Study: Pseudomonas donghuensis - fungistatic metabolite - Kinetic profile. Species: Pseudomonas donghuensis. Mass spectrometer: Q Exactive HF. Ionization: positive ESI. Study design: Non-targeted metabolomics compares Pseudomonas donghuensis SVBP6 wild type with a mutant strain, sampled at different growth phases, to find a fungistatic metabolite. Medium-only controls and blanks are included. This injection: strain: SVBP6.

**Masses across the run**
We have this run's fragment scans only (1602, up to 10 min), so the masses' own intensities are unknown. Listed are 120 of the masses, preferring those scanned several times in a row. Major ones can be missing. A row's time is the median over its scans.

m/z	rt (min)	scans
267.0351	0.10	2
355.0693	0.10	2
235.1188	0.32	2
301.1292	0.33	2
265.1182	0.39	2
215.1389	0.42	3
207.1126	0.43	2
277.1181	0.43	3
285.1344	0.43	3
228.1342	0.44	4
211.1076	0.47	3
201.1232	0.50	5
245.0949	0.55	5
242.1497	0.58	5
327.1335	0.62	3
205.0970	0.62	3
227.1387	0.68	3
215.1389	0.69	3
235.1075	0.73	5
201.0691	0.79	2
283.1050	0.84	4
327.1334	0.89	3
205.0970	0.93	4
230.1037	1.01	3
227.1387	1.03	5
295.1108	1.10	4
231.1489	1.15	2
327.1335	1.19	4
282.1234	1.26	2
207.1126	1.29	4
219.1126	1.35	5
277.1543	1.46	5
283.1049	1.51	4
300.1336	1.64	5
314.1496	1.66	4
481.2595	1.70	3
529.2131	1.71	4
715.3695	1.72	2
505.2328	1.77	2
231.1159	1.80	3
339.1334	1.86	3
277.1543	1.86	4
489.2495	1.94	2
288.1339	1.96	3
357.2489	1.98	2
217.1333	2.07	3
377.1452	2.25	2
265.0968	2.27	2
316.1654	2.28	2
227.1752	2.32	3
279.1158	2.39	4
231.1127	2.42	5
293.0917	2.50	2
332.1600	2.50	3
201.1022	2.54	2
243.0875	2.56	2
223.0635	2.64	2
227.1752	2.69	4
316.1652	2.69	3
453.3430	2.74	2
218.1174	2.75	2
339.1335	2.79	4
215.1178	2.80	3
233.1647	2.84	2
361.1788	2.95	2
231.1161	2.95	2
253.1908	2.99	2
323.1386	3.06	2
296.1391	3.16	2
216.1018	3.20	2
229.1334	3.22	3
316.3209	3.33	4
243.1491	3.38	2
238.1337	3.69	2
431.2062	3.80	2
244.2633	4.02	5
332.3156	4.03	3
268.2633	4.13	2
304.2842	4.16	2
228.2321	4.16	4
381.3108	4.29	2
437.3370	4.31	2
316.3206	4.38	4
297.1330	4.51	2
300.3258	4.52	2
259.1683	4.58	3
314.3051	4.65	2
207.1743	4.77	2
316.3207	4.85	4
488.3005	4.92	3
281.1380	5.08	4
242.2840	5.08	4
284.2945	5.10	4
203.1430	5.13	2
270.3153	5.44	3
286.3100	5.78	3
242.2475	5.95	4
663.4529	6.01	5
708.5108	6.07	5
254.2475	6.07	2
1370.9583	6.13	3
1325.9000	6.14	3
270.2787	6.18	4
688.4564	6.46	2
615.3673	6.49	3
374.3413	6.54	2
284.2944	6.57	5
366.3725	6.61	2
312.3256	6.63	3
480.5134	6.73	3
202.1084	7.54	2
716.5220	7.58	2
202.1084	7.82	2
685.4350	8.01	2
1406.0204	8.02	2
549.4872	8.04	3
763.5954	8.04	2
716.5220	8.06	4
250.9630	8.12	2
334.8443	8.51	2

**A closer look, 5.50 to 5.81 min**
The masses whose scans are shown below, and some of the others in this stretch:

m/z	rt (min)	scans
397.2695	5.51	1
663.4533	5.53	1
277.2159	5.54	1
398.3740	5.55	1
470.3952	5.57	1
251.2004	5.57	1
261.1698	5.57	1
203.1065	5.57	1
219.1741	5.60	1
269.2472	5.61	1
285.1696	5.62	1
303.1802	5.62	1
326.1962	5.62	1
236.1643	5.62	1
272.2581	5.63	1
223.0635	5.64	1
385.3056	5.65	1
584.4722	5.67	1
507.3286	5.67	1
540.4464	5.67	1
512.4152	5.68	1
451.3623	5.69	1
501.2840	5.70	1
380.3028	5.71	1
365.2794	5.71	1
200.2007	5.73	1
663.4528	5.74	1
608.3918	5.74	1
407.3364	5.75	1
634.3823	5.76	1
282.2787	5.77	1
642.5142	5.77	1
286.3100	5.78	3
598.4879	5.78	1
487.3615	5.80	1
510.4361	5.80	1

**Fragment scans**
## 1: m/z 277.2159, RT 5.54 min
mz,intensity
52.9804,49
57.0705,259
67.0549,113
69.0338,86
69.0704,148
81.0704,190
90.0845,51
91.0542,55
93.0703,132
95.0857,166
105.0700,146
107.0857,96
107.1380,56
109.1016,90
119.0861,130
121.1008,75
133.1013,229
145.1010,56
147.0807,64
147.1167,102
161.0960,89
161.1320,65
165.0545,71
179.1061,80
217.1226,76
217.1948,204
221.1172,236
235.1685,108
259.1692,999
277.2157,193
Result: Ion formula C18H29O2+; adduct and structure open.
Peak assignments:
- 57.0705 = C4H9+
- 67.0549 = C5H7+
- 69.0338 = C4H5O+
- 69.0704 = C5H9+
- 81.0704 = C6H9+
- 91.0542 = C7H7+
- 93.0703 = C7H9+
- 95.0857 = C7H11+
- 105.0700 = C8H9+
- 107.0857 = C8H11+
- 109.1016 = C8H13+
- 119.0861 = C9H11+
- 121.1008 = C9H13+
- 133.1013 = C10H13+
- 145.1010 = C11H13+
- 147.0807 = C10H11O+
- 147.1167 = C11H15+
- 161.0960 = C11H13O+
- 161.1320 = C12H17+
- 179.1061 = C11H15O2+
- 217.1948 = C16H25+
- 235.1685 = C15H23O2+
- 277.2157 = C18H29O2+ precursor

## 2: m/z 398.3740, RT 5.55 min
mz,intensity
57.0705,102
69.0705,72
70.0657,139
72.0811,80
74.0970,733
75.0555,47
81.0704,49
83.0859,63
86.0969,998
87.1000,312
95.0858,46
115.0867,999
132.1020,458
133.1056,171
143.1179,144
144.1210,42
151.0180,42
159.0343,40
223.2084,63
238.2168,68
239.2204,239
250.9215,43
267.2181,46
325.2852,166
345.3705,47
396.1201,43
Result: Small ions: 143.1179 C7H15N2O+, 132.1020 C6H14NO2+, 115.0867 C5H11N2O+, 86.0969 C5H12N+, 83.0859 C6H11+, 72.0811 C4H10N+. Possible markers: 86.0969 (leucine or isoleucine immonium).

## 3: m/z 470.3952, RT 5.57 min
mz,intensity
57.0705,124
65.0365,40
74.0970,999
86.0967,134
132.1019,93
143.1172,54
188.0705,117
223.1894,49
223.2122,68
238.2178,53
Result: Small ions: 132.1019 C6H14NO2+, 86.0967 C5H12N+.

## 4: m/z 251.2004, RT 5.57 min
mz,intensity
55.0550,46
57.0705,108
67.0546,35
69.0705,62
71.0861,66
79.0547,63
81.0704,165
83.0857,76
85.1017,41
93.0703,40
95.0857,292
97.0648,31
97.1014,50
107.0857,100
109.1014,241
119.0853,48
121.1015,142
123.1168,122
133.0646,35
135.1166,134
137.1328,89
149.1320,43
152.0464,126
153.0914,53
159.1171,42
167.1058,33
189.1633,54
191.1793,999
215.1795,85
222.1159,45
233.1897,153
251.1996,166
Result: Neutral formula C16H26O2 ([M+H]+); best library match Sclareolide, SMILES CC1(C)CCCC2(C)C1CCC1(C)OC(=O)CC12.
Peak assignments:
- 55.0550 = C4H7+
- 57.0705 = C4H9+
- 67.0546 = C5H7+
- 69.0705 = C5H9+
- 79.0547 = C6H7+
- 81.0704 = C6H9+
- 83.0857 = C6H11+
- 93.0703 = C7H9+
- 95.0857 = C7H11+
- 97.0648 = C6H9O+
- 97.1014 = C7H13+
- 107.0857 = C8H11+
- 109.1014 = C8H13+
- 119.0853 = C9H11+
- 121.1015 = C9H13+
- 123.1168 = C9H15+
- 135.1166 = C10H15+
- 137.1328 = C10H17+
- 149.1320 = C11H17+
- 153.0914 = C9H13O2+
- 167.1058 = C10H15O2+
- 189.1633 = C14H21+
- 191.1793 = C14H23+
- 215.1795 = C16H23+
- 233.1897 = C16H25O+
- 251.1996 = C16H27O2+ precursor

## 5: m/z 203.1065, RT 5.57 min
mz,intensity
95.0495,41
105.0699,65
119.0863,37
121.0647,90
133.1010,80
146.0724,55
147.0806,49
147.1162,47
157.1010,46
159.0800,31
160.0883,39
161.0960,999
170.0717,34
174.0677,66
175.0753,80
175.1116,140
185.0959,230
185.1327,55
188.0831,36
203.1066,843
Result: Ion formula C13H15O2+; adduct and structure open.
Peak assignments:
- 95.0495 = C6H7O+
- 105.0699 = C8H9+
- 121.0647 = C8H9O+
- 133.1010 = C10H13+
- 147.0806 = C10H11O+
- 147.1162 = C11H15+
- 157.1010 = C12H13+
- 161.0960 = C11H13O+
- 175.0753 = C11H11O2+
- 175.1116 = C12H15O+
- 185.0959 = C13H13O+
- 203.1066 = C13H15O2+ precursor

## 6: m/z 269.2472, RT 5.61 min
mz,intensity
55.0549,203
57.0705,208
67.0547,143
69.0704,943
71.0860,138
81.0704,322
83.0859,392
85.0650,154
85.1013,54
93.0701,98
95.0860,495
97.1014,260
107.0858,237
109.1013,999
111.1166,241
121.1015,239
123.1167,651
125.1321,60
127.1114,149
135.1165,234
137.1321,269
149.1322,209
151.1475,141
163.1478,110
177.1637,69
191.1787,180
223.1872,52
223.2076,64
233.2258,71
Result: C17H33O2+; most likely C17H32O2 as [M+H]+. No structure assigned.
Ranked candidates for C17H32O2 [M+H]+:
- CC(O)CC1C(C)(O)CCC2C(C)(C)CCCC21C: 0.16
- none of these: 0.84
Peak assignments:
- 55.0549 = C4H7+
- 57.0705 = C4H9+
- 67.0547 = C5H7+
- 69.0704 = C5H9+
- 71.0860 = C5H11+
- 81.0704 = C6H9+
- 83.0859 = C6H11+
- 85.0650 = C5H9O+
- 85.1013 = C6H13+
- 93.0701 = C7H9+
- 95.0860 = C7H11+
- 97.1014 = C7H13+
- 107.0858 = C8H11+
- 109.1013 = C8H13+
- 111.1166 = C8H15+
- 121.1015 = C9H13+
- 123.1167 = C9H15+
- 125.1321 = C9H17+
- 127.1114 = C8H15O+
- 135.1165 = C10H15+
- 137.1321 = C10H17+
- 151.1475 = C11H19+
- 191.1787 = C14H23+
- 233.2258 = C17H29+

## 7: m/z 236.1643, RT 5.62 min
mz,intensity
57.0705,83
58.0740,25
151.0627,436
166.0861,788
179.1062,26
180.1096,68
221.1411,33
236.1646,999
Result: Tentatively Padimate A, CCCCCOC(=O)c1ccc(N(C)C)cc1 (C14H21NO2, [M+H]+). Class: Benzene and substituted derivatives.
Ranked candidates for C14H21NO2 [M+H]+:
- Padimate A, CCCCCOC(=O)c1ccc(N(C)C)cc1: 0.77
- 3-methylbutyl 3-(dimethylamino)benzoate, CC(C)CCOC(=O)c1cccc(N(C)C)c1: 0.04
- none of these: 0.19
Peak assignments:
- 57.0705 = C4H9+
- 151.0627 = C8H9NO2+•
- 166.0861 = C9H12NO2+
- 236.1646 = C14H22NO2+ precursor

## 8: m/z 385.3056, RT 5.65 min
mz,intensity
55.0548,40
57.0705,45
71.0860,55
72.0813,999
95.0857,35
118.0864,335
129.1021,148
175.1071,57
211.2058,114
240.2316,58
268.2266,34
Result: C21H41N2O4+; most likely C21H40N2O4 as [M+H]+. No structure assigned. Class: Carboxylic acids and derivatives.
Ranked candidates for C21H40N2O4 [M+H]+:
- CCCCCCCCCCCCCC(=O)NCC(=O)NC(C(=O)O)C(C)C (in silico): 0.17
- none of these: 0.83
Peak assignments:
- 55.0548 = C4H7+
- 57.0705 = C4H9+
- 71.0860 = C5H11+
- 72.0813 = C4H10N+
- 118.0864 = C5H12NO2+
- 129.1021 = C6H13N2O+
- 175.1071 = C7H15N2O3+
- 211.2058 = C14H27O+
- 240.2316 = C15H30NO+

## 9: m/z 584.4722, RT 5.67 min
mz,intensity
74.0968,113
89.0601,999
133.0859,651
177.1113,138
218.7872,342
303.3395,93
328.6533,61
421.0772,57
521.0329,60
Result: [M+NH4]+ of C30H62O9; a weak lead is CCCCCCCCCCCCCCOCCOCCOCCOCCOCCOCCOCCOCCO or something close to it.
Peak assignments:
- 89.0601 = C4H9O2+
- 133.0859 = C6H13O3+
- 177.1113 = C8H17O4+

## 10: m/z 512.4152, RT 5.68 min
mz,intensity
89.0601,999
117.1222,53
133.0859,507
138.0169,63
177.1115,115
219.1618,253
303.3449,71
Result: Ion formula C26H58NO8+; adduct and structure open. Class: Organooxygen compounds.
Peak assignments:
- 89.0601 = C4H9O2+
- 133.0859 = C6H13O3+
- 177.1115 = C8H17O4+
- 219.1618 = C14H21NO+•

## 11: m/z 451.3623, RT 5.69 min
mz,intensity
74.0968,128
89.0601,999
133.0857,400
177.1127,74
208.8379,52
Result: [M+H]+ of C24H50O7; a weak lead is Hexaethylene glycol monododecyl ether, CCCCCCCCCCCCOCCOCCOCCOCCOCCOCCO or something close to it. Class: Organooxygen compounds.

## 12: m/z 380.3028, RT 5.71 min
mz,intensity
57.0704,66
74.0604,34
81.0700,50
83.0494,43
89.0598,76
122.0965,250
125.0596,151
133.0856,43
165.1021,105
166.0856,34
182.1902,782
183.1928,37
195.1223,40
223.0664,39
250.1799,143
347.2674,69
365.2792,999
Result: Small ions: 165.1021 C9H13N2O+, 125.0596 C7H9O2+, 122.0965 C8H12N+, 89.0598 C4H9O2+, 81.0700 C6H9+, 57.0704 C4H9+.

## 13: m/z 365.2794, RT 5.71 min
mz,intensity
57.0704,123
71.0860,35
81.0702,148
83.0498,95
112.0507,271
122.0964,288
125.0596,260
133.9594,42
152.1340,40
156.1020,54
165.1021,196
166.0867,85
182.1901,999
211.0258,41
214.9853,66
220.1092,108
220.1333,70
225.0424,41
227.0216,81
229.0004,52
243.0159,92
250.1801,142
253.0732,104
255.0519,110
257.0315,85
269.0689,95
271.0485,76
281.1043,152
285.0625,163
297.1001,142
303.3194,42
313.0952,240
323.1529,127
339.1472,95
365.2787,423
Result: Formula candidates: C21H37N2O3+, score 0.43. Small ions: 166.0867 C9H12NO2+, 165.1021 C9H13N2O+, 156.1020 C8H14NO2+, 125.0596 C7H9O2+, 122.0964 C8H12N+, 112.0507 C4H6N3O+, 81.0702 C6H9+.

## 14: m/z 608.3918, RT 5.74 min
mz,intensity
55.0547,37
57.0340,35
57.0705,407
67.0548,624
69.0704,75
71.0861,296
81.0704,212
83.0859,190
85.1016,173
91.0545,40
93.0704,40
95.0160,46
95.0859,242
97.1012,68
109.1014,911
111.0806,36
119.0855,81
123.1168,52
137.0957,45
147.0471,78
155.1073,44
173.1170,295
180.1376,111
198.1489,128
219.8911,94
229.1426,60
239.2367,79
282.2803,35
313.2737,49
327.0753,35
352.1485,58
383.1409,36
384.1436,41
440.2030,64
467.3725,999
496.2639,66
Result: Tentatively the lipid PE 25:1;O (C30H58NO9P, [M+H]+).
Peak assignments:
- 57.0705 = C4H9+
- 67.0548 = C5H7+
- 69.0704 = C5H9+
- 71.0861 = C5H11+
- 81.0704 = C6H9+
- 83.0859 = C6H11+
- 85.1016 = C6H13+
- 91.0545 = C7H7+
- 95.0859 = C7H11+
- 97.1012 = C7H13+
- 109.1014 = C8H13+
- 119.0855 = C9H11+
- 123.1168 = C9H15+
- 137.0957 = C9H13O+
- 155.1073 = C9H15O2+
- 173.1170 = C9H17O3+
- 180.1376 = C11H18NO+
- 198.1489 = C11H20NO2+
- 229.1426 = C12H21O4+
- 239.2367 = C16H31O+
- 313.2737 = C19H37O3+
- 467.3725 = C28H51O5+

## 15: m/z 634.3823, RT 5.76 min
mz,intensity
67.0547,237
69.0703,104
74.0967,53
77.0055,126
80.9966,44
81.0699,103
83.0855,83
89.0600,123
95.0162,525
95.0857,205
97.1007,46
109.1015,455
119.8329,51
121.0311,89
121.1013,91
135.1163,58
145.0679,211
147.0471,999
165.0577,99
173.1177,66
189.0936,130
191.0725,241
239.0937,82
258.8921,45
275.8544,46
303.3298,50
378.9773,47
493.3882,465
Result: Small ions: 173.1177 C9H17O3+, 121.1013 C9H13+, 109.1015 C8H13+, 95.0857 C7H11+, 89.0600 C4H9O2+, 83.0855 C6H11+, 81.0699 C6H9+, 74.0967 C4H12N+, 69.0703 C5H9+, 67.0547 C5H7+.

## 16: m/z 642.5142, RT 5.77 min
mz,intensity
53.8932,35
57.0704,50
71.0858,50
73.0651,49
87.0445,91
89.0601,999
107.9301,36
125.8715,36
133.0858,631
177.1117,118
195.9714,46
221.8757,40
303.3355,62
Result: C33H72NO10+; most likely C33H68O10 as [M+NH4]+. No structure assigned.
Ranked candidates for C33H68O10 [M+NH4]+:
- CCCCCCCCCCCCCCCOCCOCCOCCOCCOCCOCCOCCOCCOCCO: 0.46
- CCCCCCCCCCCCCC(C)OCCOCCOCCOCCOCCOCCOCCOCCOCCO (in silico): 0.03
- none of these: 0.51
Peak assignments:
- 57.0704 = C4H9+
- 71.0858 = C5H11+
- 73.0651 = C4H9O+
- 87.0445 = C4H7O2+
- 89.0601 = C4H9O2+
- 133.0858 = C6H13O3+
- 177.1117 = C8H17O4+

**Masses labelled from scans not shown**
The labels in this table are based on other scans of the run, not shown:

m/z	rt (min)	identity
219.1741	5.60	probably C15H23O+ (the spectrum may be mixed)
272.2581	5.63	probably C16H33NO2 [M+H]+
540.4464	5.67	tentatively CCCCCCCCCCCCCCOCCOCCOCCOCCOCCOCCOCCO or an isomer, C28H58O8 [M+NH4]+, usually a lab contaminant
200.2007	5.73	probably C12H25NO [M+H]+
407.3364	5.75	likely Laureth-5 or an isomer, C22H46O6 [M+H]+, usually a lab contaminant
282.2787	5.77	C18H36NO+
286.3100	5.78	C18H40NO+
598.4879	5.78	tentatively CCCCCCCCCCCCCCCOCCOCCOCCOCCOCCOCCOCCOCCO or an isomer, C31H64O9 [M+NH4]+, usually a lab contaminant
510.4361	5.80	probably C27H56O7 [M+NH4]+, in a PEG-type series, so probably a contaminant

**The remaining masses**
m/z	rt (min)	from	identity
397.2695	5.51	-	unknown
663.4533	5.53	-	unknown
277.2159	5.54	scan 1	C18H29O2+
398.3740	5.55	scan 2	unknown
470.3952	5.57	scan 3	unknown
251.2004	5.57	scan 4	putatively Sclareolide, C16H26O2 [M+H]+
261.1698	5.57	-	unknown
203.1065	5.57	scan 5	C13H15O2+
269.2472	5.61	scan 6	probably C17H32O2 [M+H]+
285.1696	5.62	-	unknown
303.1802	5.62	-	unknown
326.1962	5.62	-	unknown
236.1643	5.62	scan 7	tentatively Padimate A, C14H21NO2 [M+H]+
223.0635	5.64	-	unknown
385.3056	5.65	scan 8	probably C21H40N2O4 [M+H]+
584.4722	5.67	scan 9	tentatively CCCCCCCCCCCCCCOCCOCCOCCOCCOCCOCCOCCOCCO or an isomer, C30H62O9 [M+NH4]+, usually a lab contaminant
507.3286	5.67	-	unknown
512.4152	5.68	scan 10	C26H58NO8+
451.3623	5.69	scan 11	tentatively Hexaethylene glycol monododecyl ether or an isomer, C24H50O7 [M+H]+, usually a lab contaminant
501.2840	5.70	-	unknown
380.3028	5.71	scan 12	unknown
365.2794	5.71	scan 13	unknown
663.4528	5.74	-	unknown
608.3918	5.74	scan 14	tentatively PE 25:1;O, C30H58NO9P [M+H]+
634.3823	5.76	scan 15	unknown
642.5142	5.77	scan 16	probably C33H68O10 [M+NH4]+, in a PEG-type series, so probably a contaminant
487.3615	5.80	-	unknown